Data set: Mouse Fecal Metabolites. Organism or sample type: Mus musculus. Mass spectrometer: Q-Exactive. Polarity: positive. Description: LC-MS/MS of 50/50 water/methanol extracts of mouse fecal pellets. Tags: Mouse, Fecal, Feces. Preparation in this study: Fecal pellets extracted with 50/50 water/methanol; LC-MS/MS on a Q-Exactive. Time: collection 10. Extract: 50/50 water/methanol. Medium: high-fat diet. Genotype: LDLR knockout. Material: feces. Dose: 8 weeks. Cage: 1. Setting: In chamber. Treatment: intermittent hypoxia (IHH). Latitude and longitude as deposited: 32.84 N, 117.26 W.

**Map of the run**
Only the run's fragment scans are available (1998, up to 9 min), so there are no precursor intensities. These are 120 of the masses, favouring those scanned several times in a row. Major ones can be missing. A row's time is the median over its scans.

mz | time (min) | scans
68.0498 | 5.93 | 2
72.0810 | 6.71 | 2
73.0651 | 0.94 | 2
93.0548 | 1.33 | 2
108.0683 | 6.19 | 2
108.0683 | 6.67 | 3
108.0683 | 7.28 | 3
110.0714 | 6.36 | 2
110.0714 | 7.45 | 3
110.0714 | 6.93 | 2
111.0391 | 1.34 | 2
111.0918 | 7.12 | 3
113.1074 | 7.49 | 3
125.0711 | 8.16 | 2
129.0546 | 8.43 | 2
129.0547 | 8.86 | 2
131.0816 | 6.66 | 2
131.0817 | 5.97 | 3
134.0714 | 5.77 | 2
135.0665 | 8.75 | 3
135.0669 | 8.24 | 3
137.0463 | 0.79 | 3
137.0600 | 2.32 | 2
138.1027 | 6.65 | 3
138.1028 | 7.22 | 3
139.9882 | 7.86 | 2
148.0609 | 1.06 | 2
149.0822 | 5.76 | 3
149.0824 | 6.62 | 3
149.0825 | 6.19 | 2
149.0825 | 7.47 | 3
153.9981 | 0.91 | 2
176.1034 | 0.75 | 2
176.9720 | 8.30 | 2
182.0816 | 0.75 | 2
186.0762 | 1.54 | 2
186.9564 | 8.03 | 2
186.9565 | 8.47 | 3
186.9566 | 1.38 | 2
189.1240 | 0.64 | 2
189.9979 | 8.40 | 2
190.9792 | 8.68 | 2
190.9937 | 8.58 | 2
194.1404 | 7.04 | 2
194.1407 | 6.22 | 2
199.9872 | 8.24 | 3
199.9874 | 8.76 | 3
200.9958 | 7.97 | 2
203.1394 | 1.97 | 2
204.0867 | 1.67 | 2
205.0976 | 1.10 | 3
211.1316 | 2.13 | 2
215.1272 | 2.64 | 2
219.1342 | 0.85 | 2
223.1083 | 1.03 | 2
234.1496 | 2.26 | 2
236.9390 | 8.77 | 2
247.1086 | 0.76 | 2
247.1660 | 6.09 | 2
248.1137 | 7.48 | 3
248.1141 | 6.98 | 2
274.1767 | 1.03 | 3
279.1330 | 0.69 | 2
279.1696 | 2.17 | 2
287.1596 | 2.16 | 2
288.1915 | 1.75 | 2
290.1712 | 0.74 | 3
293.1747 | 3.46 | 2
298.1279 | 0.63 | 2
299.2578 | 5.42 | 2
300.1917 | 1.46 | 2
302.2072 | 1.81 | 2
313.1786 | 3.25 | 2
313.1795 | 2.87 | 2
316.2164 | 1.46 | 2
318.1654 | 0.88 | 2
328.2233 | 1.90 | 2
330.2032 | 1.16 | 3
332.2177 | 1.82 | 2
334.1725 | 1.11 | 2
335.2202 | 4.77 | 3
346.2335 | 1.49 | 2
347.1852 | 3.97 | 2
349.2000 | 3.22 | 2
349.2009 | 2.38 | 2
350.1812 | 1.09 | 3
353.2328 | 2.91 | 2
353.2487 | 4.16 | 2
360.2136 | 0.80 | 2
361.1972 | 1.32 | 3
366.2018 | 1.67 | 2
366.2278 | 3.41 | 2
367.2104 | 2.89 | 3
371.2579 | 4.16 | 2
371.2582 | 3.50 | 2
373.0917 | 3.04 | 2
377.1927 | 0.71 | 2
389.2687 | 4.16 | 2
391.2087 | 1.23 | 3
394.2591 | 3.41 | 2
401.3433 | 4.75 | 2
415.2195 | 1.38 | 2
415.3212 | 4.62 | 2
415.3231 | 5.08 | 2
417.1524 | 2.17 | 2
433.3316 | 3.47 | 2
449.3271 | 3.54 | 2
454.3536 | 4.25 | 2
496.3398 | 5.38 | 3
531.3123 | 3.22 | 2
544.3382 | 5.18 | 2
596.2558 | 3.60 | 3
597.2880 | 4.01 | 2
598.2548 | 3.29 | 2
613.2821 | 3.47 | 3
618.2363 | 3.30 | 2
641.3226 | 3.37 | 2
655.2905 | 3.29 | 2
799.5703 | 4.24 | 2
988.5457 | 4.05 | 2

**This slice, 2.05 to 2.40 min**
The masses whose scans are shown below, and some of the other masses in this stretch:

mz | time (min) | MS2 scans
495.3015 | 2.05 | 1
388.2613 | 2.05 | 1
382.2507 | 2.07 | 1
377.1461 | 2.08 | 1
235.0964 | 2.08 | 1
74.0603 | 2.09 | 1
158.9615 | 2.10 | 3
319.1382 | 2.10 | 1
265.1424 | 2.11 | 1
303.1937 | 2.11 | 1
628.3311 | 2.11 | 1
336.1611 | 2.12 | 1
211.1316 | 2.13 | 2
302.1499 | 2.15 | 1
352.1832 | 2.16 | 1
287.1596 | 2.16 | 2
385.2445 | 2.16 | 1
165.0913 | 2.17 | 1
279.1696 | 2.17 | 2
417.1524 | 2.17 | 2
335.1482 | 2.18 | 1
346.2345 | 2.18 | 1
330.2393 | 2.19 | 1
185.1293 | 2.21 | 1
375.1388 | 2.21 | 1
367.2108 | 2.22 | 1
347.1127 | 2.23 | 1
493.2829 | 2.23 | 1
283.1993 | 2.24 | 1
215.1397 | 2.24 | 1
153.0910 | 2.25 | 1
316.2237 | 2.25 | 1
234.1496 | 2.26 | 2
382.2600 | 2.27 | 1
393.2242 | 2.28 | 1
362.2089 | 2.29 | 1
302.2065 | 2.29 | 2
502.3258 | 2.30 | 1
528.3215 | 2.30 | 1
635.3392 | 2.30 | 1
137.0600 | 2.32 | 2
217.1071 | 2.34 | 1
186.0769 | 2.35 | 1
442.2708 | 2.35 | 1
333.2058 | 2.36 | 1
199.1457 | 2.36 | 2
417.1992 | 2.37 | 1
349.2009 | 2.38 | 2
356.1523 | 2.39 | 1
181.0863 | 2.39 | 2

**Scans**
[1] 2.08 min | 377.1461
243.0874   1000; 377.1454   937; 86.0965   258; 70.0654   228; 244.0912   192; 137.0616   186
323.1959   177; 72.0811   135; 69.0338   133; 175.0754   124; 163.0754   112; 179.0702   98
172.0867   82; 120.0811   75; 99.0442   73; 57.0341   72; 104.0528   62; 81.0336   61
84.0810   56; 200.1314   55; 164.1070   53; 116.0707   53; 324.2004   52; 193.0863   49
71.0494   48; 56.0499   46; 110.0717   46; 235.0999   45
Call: [M+H]+ of C17H20N4O6, probably Riboflavin, Cc1cc2nc3c(=O)[nH]c(=O)nc-3n(CC(O)C(O)C(O)CO)c2cc1C. Estimated probability 0.80. Likely class: Pteridines and derivatives.
Possible structures for C17H20N4O6 [M+H]+ (probability):
  0.80 Riboflavin, Cc1cc2nc3c(=O)[nH]c(=O)nc-3n(CC(O)C(O)C(O)CO)c2cc1C
  0.04 Cc1cc2nc3[nH]c(=O)n(CC(O)C(O)C(O)CO)c(=O)c3nc2cc1C
  0.16 something else
Fragment ions:
  m/z 56.0499 C3H6N+
  m/z 57.0341 C3H5O+
  m/z 69.0338 C4H5O+
  m/z 70.0654 C4H8N+
  m/z 71.0494 C4H7O+
  m/z 72.0811 C4H10N+
  m/z 81.0336 C5H5O+
  m/z 84.0810 C5H10N+
  m/z 86.0965 C5H12N+
  m/z 99.0442 C5H7O2+
  m/z 110.0717 C5H8N3+
  m/z 116.0707 C5H10NO2+
  m/z 120.0811 C8H10N+
  m/z 163.0754 C10H11O2+
  m/z 164.1070 C10H14NO+
  m/z 172.0867 C10H10N3+
  m/z 175.0754 C11H11O2+
  m/z 179.0702 C10H11O3+ loss of C7H10N4O3
  m/z 193.0863 C11H13O3+ loss of C6H8N4O3
  m/z 377.1454 C17H21N4O6+ (precursor)

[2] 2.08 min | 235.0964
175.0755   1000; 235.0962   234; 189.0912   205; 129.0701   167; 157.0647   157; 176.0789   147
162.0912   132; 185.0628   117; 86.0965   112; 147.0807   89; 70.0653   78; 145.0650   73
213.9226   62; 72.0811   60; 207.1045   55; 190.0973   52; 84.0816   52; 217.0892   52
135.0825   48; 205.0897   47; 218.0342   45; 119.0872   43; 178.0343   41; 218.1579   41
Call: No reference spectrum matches. No formula scored well. Neutral losses: CH2O2 to 189.0912, C2H4O2 to 175.0755. Fragments with one fitting formula: 129.0701 C10H9+, 86.0965 C5H12N+, 84.0816 C5H10N+, 72.0811 C4H10N+, 70.0653 C4H8N+.

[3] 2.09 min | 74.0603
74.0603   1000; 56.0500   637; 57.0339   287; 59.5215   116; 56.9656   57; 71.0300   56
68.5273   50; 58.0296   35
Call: Likely formula C3H7NO ([M+H]+, ion C3H8NO+). Estimated probability 0.99.
Possible structures for C3H7NO [M+H]+ (probability):
  0.27 Aminoacetone, CC(=O)CN
  0.04 Propanamide, CCC(N)=O
  0.03 3-Aminopropanal, NCCC=O
  0.66 something else
Fragment ions:
  m/z 56.0500 C3H6N+ loss of H2O
  m/z 57.0339 C3H5O+ loss of NH3
  m/z 58.0296 C2H4NO+ loss of CH4
  m/z 74.0603 C3H8NO+ (precursor)

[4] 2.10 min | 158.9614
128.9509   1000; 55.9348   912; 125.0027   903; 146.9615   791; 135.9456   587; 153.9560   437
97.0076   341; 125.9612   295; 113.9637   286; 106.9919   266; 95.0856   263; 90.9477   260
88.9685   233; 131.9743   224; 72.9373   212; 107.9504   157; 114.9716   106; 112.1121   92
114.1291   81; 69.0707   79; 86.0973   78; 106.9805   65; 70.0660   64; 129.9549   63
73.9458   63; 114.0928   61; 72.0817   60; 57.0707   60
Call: Reads as salt cluster ion. Estimated probability 0.80.

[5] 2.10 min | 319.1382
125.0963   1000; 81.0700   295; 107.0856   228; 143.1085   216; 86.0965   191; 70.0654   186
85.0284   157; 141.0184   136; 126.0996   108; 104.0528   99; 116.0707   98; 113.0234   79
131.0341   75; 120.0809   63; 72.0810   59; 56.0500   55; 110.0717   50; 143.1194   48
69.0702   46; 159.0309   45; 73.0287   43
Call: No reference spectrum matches. No formula scored well. Fragments with one fitting formula: 120.0809 C8H10N+, 116.0707 C5H10NO2+, 113.0234 C5H5O3+, 107.0856 C8H11+, 86.0965 C5H12N+, 85.0284 C4H5O2+, 81.0700 C6H9+, 72.0810 C4H10N+, 70.0654 C4H8N+, 56.0500 C3H6N+. Often a marker: 86.0965 (leucine or isoleucine immonium), 70.0654 (proline immonium); isomers are possible.

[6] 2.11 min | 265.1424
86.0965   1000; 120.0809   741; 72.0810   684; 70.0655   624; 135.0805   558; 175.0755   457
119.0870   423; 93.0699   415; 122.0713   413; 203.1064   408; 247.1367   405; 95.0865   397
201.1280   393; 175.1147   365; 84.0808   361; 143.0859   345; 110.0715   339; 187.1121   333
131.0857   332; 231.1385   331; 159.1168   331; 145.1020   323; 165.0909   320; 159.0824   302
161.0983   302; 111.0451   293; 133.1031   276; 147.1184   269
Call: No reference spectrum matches. No formula scored well. Fragments with one fitting formula: 159.1168 C12H15+, 145.1020 C11H13+, 143.0859 C11H11+, 131.0857 C10H11+, 120.0809 C8H10N+, 111.0451 C6H7O2+, 95.0865 C7H11+, 93.0699 C7H9+, 86.0965 C5H12N+, 84.0808 C5H10N+, 72.0810 C4H10N+, 70.0655 C4H8N+. Often a marker: 120.0809 (phenylalanine immonium), 86.0965 (leucine or isoleucine immonium), 84.0808 (lysine or pipecolate immonium); isomers are possible.

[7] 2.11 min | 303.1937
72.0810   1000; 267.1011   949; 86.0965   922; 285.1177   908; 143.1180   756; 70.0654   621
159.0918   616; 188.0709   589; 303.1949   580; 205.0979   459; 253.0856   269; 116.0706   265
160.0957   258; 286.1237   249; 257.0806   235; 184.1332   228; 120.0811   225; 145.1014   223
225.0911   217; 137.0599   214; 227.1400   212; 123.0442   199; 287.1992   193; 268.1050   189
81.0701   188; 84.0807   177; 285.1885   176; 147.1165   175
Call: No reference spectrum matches. No formula scored well. Fragments with one fitting formula: 147.1165 C11H15+, 145.1014 C11H13+, 86.0965 C5H12N+, 84.0807 C5H10N+, 81.0701 C6H9+, 72.0810 C4H10N+, 70.0654 C4H8N+. Often a marker: 86.0965 (leucine or isoleucine immonium), 84.0807 (lysine or pipecolate immonium), 70.0654 (proline immonium); isomers are possible.

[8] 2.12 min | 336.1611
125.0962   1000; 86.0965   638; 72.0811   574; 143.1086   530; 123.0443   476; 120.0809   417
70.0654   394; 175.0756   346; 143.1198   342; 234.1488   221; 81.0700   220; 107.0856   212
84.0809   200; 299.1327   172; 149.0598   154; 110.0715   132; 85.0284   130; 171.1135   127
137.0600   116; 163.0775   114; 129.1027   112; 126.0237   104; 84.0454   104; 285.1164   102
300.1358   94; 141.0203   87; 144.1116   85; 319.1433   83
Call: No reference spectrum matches. Tentative formulas, best first: C21H22NO3+, score 0.23. Fragments with one fitting formula: 129.1027 C6H13N2O+, 120.0809 C8H10N+, 107.0856 C8H11+, 86.0965 C5H12N+, 85.0284 C4H5O2+, 84.0809 C5H10N+, 84.0454 C4H6NO+, 81.0700 C6H9+, 72.0811 C4H10N+, 70.0654 C4H8N+. Often a marker: 120.0809 (phenylalanine immonium), 86.0965 (leucine or isoleucine immonium), 84.0809 (lysine or pipecolate immonium); isomers are possible.

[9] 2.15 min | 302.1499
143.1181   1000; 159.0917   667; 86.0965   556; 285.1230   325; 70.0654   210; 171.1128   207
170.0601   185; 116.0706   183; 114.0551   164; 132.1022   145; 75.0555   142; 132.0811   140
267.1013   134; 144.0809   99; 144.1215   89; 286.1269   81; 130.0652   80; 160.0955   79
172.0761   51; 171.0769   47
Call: [M+H]+ of C16H19N3O3; probably trp-pro, NC(Cc1c[nH]c2ccccc12)C(=O)N1CCCC1C(=O)O or a near isomer. Estimated probability 0.79. Likely class: Carboxylic acids and derivatives.
Fragment ions:
  m/z 70.0654 C4H8N+
  m/z 75.0555 C2H7N2O+
  m/z 86.0965 C5H12N+
  m/z 114.0551 C5H8NO2+ loss of C11H12N2O
  m/z 116.0706 C5H10NO2+ loss of C11H10N2O
  m/z 130.0652 C9H8N+ loss of C7H12N2O3
  m/z 132.0811 C9H10N+ loss of C7H10N2O3
  m/z 132.1022 C6H14NO2+ loss of C10H6N2O
  m/z 143.1181 C7H15N2O+ loss of C9H5NO2
  m/z 144.0809 C10H10N+ loss of C6H10N2O3
  m/z 159.0917 C10H11N2+ loss of C6H9NO3
  m/z 170.0601 C11H8NO+ loss of C5H12N2O2
  m/z 171.0769 C7H11N2O3+ loss of C9H9N
  m/z 171.1128 C8H15N2O2+ loss of C8H5NO
  m/z 172.0761 C11H10NO+ loss of C5H10N2O2
  m/z 285.1230 C16H17N2O3+ loss of NH3

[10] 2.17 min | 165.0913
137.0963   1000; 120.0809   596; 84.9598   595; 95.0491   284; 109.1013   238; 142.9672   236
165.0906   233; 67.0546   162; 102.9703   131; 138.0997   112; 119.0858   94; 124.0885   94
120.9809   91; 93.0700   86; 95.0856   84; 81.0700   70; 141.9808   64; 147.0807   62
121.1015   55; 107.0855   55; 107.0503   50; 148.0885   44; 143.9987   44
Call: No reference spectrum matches. No formula scored well. Neutral losses: CO to 137.0963. Fragments with one fitting formula: 121.1015 C9H13+, 120.0809 C8H10N+, 119.0858 C9H11+, 109.1013 C8H13+, 107.0855 C8H11+, 95.0856 C7H11+, 93.0700 C7H9+, 81.0700 C6H9+, 67.0546 C5H7+. Often a marker: 120.0809 (phenylalanine immonium); isomers are possible.

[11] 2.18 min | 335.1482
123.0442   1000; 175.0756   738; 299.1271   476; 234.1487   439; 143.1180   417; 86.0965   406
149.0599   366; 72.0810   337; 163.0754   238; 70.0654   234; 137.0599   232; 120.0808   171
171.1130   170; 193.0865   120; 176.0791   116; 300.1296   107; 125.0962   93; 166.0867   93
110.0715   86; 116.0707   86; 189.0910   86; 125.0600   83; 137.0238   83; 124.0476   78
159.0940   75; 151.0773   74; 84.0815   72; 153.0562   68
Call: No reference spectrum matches. No formula scored well. Neutral losses: 2 H2O to 299.1271. Fragments with one fitting formula: 120.0808 C8H10N+, 116.0707 C5H10NO2+, 86.0965 C5H12N+, 84.0815 C5H10N+, 72.0810 C4H10N+, 70.0654 C4H8N+. Often a marker: 120.0808 (phenylalanine immonium), 86.0965 (leucine or isoleucine immonium), 70.0654 (proline immonium); isomers are possible.

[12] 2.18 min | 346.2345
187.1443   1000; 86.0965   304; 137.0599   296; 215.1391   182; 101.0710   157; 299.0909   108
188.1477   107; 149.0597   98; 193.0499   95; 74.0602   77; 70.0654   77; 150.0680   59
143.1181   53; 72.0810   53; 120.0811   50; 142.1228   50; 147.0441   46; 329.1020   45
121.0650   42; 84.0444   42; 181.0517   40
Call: Likely formula C16H31N3O5 ([M+H]+, ion C16H32N3O5+). Estimated probability 0.94. Likely class: Polypeptides.
Possible structures for C16H31N3O5 [M+H]+ (probability):
  0.18 Thr-Ile-Ile, CCC(C)C(NC(=O)C(NC(=O)C(N)C(C)O)C(C)CC)C(=O)O
  0.05 Thr-Leu-Ile, CCC(C)C(NC(=O)C(CC(C)C)NC(=O)C(N)C(C)O)C(=O)O
  0.04 Thr-Ile-Leu, CCC(C)C(NC(=O)C(N)C(C)O)C(=O)NC(CC(C)C)C(=O)O
  0.73 something else
Fragment ions:
  m/z 70.0654 C4H8N+
  m/z 72.0810 C4H10N+
  m/z 74.0602 C3H8NO+
  m/z 84.0444 C4H6NO+
  m/z 86.0965 C5H12N+
  m/z 101.0710 C4H9N2O+
  m/z 120.0811 C8H10N+
  m/z 121.0650 C8H9O+
  m/z 137.0599 C8H9O2+
  m/z 142.1228 C8H16NO+
  m/z 143.1181 C7H15N2O+
  m/z 147.0441 C9H7O2+
  m/z 149.0597 C9H9O2+
  m/z 187.1443 C9H19N2O2+ loss of C7H13NO3
  m/z 215.1391 C10H19N2O3+ loss of C6H13NO2

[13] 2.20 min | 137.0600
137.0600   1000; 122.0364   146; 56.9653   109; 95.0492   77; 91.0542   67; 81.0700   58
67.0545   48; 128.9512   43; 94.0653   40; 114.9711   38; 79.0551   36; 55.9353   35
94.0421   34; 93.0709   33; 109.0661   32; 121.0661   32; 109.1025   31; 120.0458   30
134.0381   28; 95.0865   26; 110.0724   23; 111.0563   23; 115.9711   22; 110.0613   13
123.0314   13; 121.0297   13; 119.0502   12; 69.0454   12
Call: Composition C8H9O2+; not identified further. May be an in-source fragment.

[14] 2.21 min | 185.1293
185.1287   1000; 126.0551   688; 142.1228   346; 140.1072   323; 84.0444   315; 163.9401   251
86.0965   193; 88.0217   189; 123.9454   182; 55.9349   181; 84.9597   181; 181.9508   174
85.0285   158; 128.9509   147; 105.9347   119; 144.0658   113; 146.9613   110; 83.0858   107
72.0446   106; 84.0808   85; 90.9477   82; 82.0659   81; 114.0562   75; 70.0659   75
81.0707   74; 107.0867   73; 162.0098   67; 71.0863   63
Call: Likely formula C9H16N2O2 ([M+H]+, ion C9H17N2O2+). Estimated probability 0.86.
Fragment ions:
  m/z 70.0659 C4H8N+ loss of C5H9NO2
  m/z 71.0863 C5H11+ loss of C4H6N2O2
  m/z 72.0446 C3H6NO+ loss of C6H11NO
  m/z 81.0707 C6H9+ loss of C3H8N2O2
  m/z 82.0659 C5H8N+ loss of C4H9NO2
  m/z 83.0858 C6H11+ loss of C3H6N2O2
  m/z 84.0444 C4H6NO+ loss of C5H11NO
  m/z 84.0808 C5H10N+ loss of C4H7NO2
  m/z 85.0285 C4H5O2+ loss of C5H12N2
  m/z 86.0965 C5H12N+ loss of C4H5NO2
  m/z 107.0867 C8H11+ loss of CH6N2O2
  m/z 126.0551 C6H8NO2+ loss of C3H9N
  m/z 140.1072 C8H14NO+ loss of CH3NO
  m/z 142.1228 C8H16NO+ loss of HNCO
  m/z 185.1287 C9H17N2O2+ (precursor)

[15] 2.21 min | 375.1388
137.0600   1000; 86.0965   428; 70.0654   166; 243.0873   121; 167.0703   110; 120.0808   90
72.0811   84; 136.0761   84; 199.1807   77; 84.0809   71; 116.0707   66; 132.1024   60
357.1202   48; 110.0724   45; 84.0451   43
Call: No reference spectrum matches. Tentative formulas, best first: C15H23N2O9+, score 0.30. Fragments with one fitting formula: 132.1024 C6H14NO2+, 120.0808 C8H10N+, 116.0707 C5H10NO2+, 86.0965 C5H12N+, 84.0809 C5H10N+, 72.0811 C4H10N+, 70.0654 C4H8N+. Often a marker: 86.0965 (leucine or isoleucine immonium), 70.0654 (proline immonium); isomers are possible.

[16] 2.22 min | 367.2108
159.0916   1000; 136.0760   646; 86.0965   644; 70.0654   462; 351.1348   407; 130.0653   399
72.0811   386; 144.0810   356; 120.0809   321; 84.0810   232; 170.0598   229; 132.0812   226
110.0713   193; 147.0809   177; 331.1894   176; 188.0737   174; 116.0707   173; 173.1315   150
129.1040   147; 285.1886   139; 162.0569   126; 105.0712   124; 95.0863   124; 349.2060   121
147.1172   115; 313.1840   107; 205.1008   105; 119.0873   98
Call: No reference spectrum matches. No formula scored well. Neutral losses: 2 H2O to 331.1894. Fragments with one fitting formula: 159.0916 C10H11N2+, 147.1172 C11H15+, 144.0810 C10H10N+, 132.0812 C9H10N+, 130.0653 C9H8N+, 120.0809 C8H10N+, 116.0707 C5H10NO2+, 95.0863 C7H11+, 86.0965 C5H12N+, 84.0810 C5H10N+, 72.0811 C4H10N+, 70.0654 C4H8N+. Often a marker: 159.0916 (tryptophan immonium), 130.0653 (indole methylene), 120.0809 (phenylalanine immonium); isomers are possible.

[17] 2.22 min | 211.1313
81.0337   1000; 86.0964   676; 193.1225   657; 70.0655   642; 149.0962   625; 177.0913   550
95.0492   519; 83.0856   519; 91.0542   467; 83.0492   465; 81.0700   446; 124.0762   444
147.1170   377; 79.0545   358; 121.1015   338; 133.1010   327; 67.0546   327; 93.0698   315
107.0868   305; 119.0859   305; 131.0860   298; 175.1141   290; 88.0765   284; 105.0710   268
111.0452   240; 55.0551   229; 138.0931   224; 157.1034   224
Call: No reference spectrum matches. No formula scored well. Fragments with one fitting formula: 147.1170 C11H15+, 133.1010 C10H13+, 121.1015 C9H13+, 93.0698 C7H9+, 91.0542 C7H7+, 88.0765 C4H10NO+, 86.0964 C5H12N+, 83.0856 C6H11+, 81.0700 C6H9+, 79.0545 C6H7+, 67.0546 C5H7+, 55.0551 C4H7+. Often a marker: 91.0542 (benzyl or tropylium), 86.0964 (leucine or isoleucine immonium); isomers are possible.

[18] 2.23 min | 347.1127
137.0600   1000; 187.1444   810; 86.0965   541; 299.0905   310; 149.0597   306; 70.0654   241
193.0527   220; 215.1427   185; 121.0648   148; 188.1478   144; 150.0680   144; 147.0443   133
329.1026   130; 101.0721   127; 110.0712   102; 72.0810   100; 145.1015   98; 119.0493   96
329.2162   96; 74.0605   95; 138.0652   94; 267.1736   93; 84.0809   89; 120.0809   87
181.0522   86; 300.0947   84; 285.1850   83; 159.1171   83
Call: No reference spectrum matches. No formula scored well. Neutral losses: H2O to 329.1026. Fragments with one fitting formula: 159.1171 C12H15+, 145.1015 C11H13+, 120.0809 C8H10N+, 101.0721 C4H9N2O+, 86.0965 C5H12N+, 84.0809 C5H10N+, 74.0605 C3H8NO+, 72.0810 C4H10N+, 70.0654 C4H8N+. Often a marker: 86.0965 (leucine or isoleucine immonium), 70.0654 (proline immonium); isomers are possible.

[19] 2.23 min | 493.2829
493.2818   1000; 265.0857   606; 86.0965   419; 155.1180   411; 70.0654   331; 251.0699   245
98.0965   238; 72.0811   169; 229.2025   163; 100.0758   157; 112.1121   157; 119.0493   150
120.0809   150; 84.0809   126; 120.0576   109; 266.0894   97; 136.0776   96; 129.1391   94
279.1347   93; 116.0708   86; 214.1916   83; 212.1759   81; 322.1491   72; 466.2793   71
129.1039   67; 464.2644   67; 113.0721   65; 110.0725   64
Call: Ion formula probably C28H37N4O4+. Estimated probability 0.50.
Possible structures for C28H36N4O4 [M+H]+ (probability):
  0.21 O=C1C2c3cc(ccc3OC2c2ccc(O)cc2)C2CC(O)=NCCCN1CCCCNCCCN2
  0.79 something else
Fragment ions:
  m/z 70.0654 C4H8N+
  m/z 72.0811 C4H10N+
  m/z 84.0809 C5H10N+
  m/z 86.0965 C5H12N+
  m/z 98.0965 C6H12N+
  m/z 100.0758 C5H10NO+
  m/z 112.1121 C7H14N+
  m/z 113.0721 C5H9N2O+
  m/z 116.0708 C5H10NO2+
  m/z 119.0493 C8H7O+
  m/z 120.0576 C8H8O+•
  m/z 120.0809 C8H10N+
  m/z 129.1391 C7H17N2+
  m/z 155.1180 C8H15N2O+
  m/z 212.1759 C11H22N3O+
  m/z 214.1916 C11H24N3O+
  m/z 229.2025 C11H25N4O+
  m/z 251.0699 C16H11O3+
  m/z 265.0857 C17H13O3+
  m/z 279.1347 C14H19N2O4+
  m/z 493.2818 C28H37N4O4+ (precursor)

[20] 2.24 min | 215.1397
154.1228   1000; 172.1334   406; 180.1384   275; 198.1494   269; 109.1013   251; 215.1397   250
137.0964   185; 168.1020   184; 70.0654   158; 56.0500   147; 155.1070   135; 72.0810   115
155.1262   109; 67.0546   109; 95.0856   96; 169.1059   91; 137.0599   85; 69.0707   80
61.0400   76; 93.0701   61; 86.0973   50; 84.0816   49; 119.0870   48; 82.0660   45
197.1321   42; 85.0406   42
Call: Likely formula C10H18N2O3 ([M+H]+, ion C10H19N2O3+). Estimated probability 0.73.
Possible structures for C10H18N2O3 [M+H]+ (probability):
  0.18 Dethiobiotin, CC1NC(=O)NC1CCCCCC(=O)O
  0.82 something else
Fragment ions:
  m/z 56.0500 C3H6N+ loss of C7H13NO3
  m/z 67.0546 C5H7+ loss of C5H12N2O3
  m/z 69.0707 C5H9+ loss of C5H10N2O3
  m/z 70.0654 C4H8N+ loss of C6H11NO3
  m/z 72.0810 C4H10N+ loss of C6H9NO3
  m/z 82.0660 C5H8N+ loss of C5H11NO3
  m/z 84.0816 C5H10N+ loss of C5H9NO3
  m/z 85.0406 C3H5N2O+ loss of C7H14O2
  m/z 86.0973 C5H12N+ loss of C5H7NO3
  m/z 93.0701 C7H9+ loss of C3H10N2O3
  m/z 95.0856 C7H11+ loss of C3H8N2O3
  m/z 109.1013 C8H13+ loss of C2H6N2O3
  m/z 137.0599 C8H9O2+
  m/z 137.0964 C9H13O+ loss of CH6N2O2
  m/z 154.1228 C9H16NO+ loss of CH3NO2
  m/z 155.1070 C9H15O2+ loss of CH4N2O
  m/z 168.1020 C9H14NO2+ loss of CH5NO
  m/z 172.1334 C9H18NO2+ loss of HNCO
  m/z 215.1397 C10H19N2O3+ (precursor)

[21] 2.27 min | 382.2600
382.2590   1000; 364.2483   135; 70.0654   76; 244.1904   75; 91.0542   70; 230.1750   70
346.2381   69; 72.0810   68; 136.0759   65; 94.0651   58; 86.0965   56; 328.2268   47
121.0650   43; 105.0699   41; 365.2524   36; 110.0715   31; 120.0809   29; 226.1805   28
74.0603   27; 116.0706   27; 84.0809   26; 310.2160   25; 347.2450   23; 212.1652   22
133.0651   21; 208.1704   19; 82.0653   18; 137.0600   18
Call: Composition C21H36NO5+; not identified further. Estimated probability 1.00.
Fragment ions:
  m/z 70.0654 C4H8N+
  m/z 72.0810 C4H10N+
  m/z 74.0603 C3H8NO+
  m/z 82.0653 C5H8N+
  m/z 84.0809 C5H10N+
  m/z 86.0965 C5H12N+
  m/z 91.0542 C7H7+
  m/z 94.0651 C6H8N+
  m/z 105.0699 C8H9+
  m/z 116.0706 C5H10NO2+
  m/z 120.0809 C8H10N+
  m/z 121.0650 C8H9O+
  m/z 133.0651 C9H9O+
  m/z 136.0759 C8H10NO+
  m/z 137.0600 C8H9O2+
  m/z 208.1704 C13H22NO+ loss of C8H14O4
  m/z 212.1652 C12H22NO2+ loss of C9H14O3
  m/z 226.1805 C13H24NO2+ loss of C8H12O3
  m/z 230.1750 C12H24NO3+ loss of C9H12O2
  m/z 244.1904 C13H26NO3+ loss of C8H10O2
  m/z 310.2160 C21H28NO+
  m/z 328.2268 C21H30NO2+ loss of 3 H2O
  m/z 346.2381 C21H32NO3+ loss of 2 H2O
  m/z 347.2450 C21H33NO3+•
  m/z 364.2483 C21H34NO4+ loss of H2O
  m/z 382.2590 C21H36NO5+ (precursor)

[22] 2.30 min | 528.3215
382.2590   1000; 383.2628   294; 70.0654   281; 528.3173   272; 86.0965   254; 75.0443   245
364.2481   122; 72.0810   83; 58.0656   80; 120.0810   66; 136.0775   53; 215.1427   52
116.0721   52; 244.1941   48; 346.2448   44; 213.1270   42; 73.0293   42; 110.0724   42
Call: Likely formula C27H45NO9 ([M+H]+, ion C27H46NO9+). Estimated probability 0.85.
Fragment ions:
  m/z 58.0656 C3H8N+
  m/z 70.0654 C4H8N+
  m/z 72.0810 C4H10N+
  m/z 73.0293 C3H5O2+
  m/z 75.0443 C3H7O2+
  m/z 86.0965 C5H12N+
  m/z 120.0810 C8H10N+
  m/z 213.1270 C15H17O+
  m/z 215.1427 C15H19O+
  m/z 364.2481 C21H34NO4+ loss of C6H12O5
  m/z 382.2590 C21H36NO5+ loss of C6H10O4
  m/z 528.3173 C27H46NO9+ (precursor)

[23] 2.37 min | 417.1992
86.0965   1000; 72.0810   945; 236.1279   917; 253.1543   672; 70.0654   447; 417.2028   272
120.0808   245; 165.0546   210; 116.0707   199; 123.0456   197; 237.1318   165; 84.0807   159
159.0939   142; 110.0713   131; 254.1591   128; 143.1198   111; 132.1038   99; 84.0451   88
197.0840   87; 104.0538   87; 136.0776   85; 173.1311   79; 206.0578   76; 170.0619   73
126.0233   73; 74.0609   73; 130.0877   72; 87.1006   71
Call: Likely formula C22H28N2O6 ([M+H]+, ion C22H29N2O6+). Estimated probability 0.92. Likely class: Phenols.
Possible structures for C22H28N2O6 [M+H]+ (probability):
  0.21 O=C(CCc1ccc(O)c(O)c1)NCCCCNC(=O)CCc1ccc(O)c(O)c1 (in silico)
  0.04 O=C(CCc1ccc(O)cc1O)NCCCCNC(=O)CCc1ccc(O)cc1O
  0.75 something else
Fragment ions:
  m/z 70.0654 C4H8N+
  m/z 72.0810 C4H10N+
  m/z 74.0609 C3H8NO+
  m/z 84.0451 C4H6NO+
  m/z 84.0807 C5H10N+
  m/z 86.0965 C5H12N+
  m/z 116.0707 C5H10NO2+
  m/z 120.0808 C8H10N+
  m/z 165.0546 C9H9O3+
  m/z 236.1279 C13H18NO3+ loss of C9H11NO3
  m/z 253.1543 C13H21N2O3+ loss of C9H8O3
  m/z 417.2028 C22H29N2O6+ (precursor)

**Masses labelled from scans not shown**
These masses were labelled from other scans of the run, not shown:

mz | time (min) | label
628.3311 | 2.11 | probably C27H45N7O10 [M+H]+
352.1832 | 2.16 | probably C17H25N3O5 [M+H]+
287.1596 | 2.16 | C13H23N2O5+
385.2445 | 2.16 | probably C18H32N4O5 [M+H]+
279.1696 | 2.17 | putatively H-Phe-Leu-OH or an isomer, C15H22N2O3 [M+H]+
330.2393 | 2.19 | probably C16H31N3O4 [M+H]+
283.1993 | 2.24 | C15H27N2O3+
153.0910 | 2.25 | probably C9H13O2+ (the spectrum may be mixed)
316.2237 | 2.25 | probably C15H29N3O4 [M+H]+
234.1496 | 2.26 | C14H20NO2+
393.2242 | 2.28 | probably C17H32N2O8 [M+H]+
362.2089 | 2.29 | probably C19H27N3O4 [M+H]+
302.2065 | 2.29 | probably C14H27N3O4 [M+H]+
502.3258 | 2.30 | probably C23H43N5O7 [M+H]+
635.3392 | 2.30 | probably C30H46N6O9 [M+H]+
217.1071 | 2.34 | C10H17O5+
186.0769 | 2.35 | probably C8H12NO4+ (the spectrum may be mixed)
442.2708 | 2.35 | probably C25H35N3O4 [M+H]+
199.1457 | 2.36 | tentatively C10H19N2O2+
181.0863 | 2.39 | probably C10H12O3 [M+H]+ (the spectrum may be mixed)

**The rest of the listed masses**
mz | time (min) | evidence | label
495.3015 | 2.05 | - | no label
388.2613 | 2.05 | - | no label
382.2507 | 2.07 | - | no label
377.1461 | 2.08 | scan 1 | likely Riboflavin, C17H20N4O6 [M+H]+
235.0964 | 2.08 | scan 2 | no label
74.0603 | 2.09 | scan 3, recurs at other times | probably C3H7NO [M+H]+ (perhaps background, or a peak's tail)
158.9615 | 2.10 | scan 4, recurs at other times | probably a salt cluster ion (perhaps background, or a peak's tail)
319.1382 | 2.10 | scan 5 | no label
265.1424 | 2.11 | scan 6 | no label
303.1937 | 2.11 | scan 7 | no label
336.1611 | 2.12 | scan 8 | no label
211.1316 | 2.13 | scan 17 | no label
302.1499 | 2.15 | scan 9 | likely trp-pro or an isomer, C16H19N3O3 [M+H]+
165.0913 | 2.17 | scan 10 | no label
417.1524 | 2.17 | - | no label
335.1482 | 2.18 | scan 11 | no label
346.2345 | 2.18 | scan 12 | probably C16H31N3O5 [M+H]+
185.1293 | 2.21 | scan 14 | probably C9H16N2O2 [M+H]+
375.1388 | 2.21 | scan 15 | no label
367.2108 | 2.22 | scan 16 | no label
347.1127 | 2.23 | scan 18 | no label
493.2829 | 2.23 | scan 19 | tentatively C28H37N4O4+
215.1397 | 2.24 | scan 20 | probably C10H18N2O3 [M+H]+
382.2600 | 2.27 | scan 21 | C21H36NO5+
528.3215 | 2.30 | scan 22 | probably C27H45NO9 [M+H]+
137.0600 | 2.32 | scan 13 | probably C8H9O2+
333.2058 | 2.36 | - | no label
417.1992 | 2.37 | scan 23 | probably C22H28N2O6 [M+H]+
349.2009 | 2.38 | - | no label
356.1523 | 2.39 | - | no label